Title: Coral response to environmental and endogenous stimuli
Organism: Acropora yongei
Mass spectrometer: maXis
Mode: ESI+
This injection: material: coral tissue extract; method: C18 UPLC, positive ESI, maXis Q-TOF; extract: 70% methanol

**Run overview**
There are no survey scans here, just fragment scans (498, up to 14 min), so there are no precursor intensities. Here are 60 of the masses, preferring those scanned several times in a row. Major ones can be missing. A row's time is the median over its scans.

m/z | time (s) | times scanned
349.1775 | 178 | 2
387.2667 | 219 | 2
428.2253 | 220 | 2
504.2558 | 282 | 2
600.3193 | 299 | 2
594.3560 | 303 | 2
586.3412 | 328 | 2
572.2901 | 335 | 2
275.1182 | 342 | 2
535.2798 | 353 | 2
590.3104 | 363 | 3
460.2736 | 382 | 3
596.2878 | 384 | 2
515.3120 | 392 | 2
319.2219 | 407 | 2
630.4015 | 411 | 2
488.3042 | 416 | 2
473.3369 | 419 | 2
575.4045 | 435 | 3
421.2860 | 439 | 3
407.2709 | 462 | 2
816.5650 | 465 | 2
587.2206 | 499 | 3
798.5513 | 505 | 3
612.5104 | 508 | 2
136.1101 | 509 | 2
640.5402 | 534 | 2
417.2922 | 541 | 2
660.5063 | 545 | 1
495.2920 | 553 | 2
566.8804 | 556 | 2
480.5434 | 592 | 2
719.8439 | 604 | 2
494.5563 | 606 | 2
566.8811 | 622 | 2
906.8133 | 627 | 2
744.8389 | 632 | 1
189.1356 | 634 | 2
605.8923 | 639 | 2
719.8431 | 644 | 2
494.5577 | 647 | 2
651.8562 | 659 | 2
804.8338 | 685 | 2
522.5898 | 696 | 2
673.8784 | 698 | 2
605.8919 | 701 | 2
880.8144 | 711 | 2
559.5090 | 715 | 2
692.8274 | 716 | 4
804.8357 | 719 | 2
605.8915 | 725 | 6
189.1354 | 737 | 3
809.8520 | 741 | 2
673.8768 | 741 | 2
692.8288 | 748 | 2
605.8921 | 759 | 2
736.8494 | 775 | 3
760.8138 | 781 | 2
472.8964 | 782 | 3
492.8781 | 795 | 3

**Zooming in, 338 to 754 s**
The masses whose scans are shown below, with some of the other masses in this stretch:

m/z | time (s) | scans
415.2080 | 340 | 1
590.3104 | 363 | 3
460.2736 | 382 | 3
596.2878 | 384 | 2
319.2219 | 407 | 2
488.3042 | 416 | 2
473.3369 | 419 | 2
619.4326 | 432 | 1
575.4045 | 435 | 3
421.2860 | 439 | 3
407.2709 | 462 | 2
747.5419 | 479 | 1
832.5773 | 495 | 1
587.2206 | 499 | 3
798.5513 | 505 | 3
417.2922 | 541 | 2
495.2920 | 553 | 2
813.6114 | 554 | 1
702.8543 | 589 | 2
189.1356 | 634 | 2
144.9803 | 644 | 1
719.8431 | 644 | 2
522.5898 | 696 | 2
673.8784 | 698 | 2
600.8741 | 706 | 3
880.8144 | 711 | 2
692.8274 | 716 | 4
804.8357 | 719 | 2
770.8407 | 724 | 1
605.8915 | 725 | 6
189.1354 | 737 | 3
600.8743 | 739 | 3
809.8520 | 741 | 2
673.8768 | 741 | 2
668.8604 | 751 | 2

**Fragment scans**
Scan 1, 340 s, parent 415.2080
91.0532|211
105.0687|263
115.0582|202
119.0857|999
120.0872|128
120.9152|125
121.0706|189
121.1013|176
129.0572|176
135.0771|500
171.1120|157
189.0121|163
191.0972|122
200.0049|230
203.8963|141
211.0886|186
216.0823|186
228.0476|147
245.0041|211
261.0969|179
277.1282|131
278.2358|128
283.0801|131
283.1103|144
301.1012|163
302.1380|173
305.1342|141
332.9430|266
Ion formula probably C22H32NaO6+. This scan alone may not settle the call. Some main peaks are unassigned, so the spectrum may be mixed.

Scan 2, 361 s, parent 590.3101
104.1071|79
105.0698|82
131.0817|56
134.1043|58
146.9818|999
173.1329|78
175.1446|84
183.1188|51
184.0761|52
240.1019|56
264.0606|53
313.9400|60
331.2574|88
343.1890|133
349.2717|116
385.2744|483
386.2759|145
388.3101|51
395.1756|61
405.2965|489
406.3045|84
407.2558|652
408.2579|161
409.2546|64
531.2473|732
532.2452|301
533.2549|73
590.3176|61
Ion formula probably C28H49NO10P+. The call may need more than this one scan.
Peak assignments: 104.1071 C5H14NO+; 105.0698 C8H9+; 173.1329 C13H17+; 183.1188 C14H15+; 184.0761 C12H10NO+; 343.1890 C14H32O7P+; 349.2717 C22H37O3+; 405.2965 C25H41O4+ loss of C3H8NO6P; 406.3045 C21H45NO4P+ loss of C7H4O6; 533.2549 C25H42O10P+ loss of C3H7N

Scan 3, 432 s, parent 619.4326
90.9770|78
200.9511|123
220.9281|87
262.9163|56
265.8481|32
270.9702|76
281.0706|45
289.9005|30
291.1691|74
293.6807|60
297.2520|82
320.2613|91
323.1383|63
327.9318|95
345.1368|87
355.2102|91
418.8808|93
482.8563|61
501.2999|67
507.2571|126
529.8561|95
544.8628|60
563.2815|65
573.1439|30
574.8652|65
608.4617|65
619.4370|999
Ion formula probably C33H64O8P+. Another ion of the same compound would help confirm this.

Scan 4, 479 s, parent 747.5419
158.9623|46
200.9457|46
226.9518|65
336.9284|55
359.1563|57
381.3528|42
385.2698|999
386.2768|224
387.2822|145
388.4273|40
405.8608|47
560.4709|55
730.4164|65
Ion formula probably C43H76N2O6P+.

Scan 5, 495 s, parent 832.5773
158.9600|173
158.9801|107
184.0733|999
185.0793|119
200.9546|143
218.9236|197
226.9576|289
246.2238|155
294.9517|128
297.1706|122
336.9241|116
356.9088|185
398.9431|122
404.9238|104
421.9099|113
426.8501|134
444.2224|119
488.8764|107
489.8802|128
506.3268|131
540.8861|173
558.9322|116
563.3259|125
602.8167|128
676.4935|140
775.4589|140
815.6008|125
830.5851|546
Ion formula probably C48H83NO8P+. Some main peaks are unassigned, so the spectrum may be mixed.

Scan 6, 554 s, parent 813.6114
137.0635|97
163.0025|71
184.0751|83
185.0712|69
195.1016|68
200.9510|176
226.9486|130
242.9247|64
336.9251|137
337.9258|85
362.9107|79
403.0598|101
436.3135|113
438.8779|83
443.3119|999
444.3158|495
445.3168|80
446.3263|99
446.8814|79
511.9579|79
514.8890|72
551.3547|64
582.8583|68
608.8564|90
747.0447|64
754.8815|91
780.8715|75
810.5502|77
Ion formula probably C45H86N2O8P+. Another ion of the same compound would help confirm this.

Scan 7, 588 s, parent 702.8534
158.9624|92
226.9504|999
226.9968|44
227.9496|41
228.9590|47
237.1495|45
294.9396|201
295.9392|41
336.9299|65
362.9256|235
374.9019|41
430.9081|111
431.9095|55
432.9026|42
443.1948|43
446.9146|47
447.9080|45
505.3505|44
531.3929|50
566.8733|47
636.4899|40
Reads as salt cluster ion (C7H14O21P2Na9+). This scan alone may not settle the call.

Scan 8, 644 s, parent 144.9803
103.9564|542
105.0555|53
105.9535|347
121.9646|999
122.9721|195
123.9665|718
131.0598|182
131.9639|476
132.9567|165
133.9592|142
Likely inorganic or metal-containing ion.

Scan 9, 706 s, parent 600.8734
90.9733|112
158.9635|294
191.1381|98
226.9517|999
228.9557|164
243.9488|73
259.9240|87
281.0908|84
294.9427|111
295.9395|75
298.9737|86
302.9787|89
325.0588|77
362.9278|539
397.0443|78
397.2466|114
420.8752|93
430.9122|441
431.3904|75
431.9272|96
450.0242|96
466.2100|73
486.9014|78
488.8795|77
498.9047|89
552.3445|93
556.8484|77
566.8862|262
Likely inorganic or metal-containing ion. This scan alone may not settle the call.

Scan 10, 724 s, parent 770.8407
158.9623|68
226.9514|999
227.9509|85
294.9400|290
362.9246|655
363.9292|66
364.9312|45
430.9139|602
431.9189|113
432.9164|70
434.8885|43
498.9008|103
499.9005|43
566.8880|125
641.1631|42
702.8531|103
Reads as salt cluster ion (C11H7O18F6Na10+).

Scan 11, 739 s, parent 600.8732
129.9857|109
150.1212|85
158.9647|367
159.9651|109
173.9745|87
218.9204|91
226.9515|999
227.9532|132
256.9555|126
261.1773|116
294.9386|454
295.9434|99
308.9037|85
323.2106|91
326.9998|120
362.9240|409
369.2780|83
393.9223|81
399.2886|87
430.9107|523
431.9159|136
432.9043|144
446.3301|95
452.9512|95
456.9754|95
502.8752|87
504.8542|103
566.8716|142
Likely inorganic or metal-containing ion. This scan alone may not settle the call.

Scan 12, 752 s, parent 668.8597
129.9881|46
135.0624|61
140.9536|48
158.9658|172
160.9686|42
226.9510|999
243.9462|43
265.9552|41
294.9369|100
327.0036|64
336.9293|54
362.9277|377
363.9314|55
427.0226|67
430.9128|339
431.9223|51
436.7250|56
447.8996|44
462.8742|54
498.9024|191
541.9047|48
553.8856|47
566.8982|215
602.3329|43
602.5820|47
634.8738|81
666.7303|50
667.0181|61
Likely inorganic or metal-containing ion.

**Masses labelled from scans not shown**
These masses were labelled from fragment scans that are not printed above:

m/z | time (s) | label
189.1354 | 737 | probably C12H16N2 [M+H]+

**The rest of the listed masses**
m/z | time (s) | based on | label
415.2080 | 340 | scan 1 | tentatively C22H32NaO6+ (the spectrum may be mixed)
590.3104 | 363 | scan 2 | tentatively C28H49NO10P+
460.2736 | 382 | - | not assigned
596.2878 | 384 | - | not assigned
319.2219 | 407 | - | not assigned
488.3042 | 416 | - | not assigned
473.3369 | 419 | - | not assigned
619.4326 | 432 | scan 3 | tentatively C33H64O8P+, in a PEG-type series, so probably a contaminant
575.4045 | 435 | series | likely an ethoxylated polymer, one of a series with steps of C2H4O
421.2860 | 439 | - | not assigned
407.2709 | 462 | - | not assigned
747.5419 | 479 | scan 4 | tentatively C43H76N2O6P+
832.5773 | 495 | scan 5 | tentatively C48H83NO8P+ (the spectrum may be mixed)
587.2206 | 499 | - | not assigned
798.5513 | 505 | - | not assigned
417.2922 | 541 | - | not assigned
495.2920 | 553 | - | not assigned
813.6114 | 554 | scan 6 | tentatively C45H86N2O8P+
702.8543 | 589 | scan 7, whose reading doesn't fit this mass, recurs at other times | not assigned (perhaps background, or a peak's tail)
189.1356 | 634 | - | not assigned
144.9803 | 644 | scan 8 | probably an inorganic or metal-containing ion
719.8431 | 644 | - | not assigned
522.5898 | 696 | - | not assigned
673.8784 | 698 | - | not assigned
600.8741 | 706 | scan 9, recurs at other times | probably an inorganic or metal-containing ion (perhaps background, or a peak's tail)
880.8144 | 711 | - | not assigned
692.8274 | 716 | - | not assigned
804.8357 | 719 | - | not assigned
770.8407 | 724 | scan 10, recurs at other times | probably a salt cluster ion (perhaps background, or a peak's tail)
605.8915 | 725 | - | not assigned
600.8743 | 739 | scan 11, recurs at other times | probably an inorganic or metal-containing ion (perhaps background, or a peak's tail)
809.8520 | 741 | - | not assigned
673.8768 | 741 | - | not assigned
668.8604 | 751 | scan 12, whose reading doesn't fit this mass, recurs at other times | not assigned (perhaps background, or a peak's tail)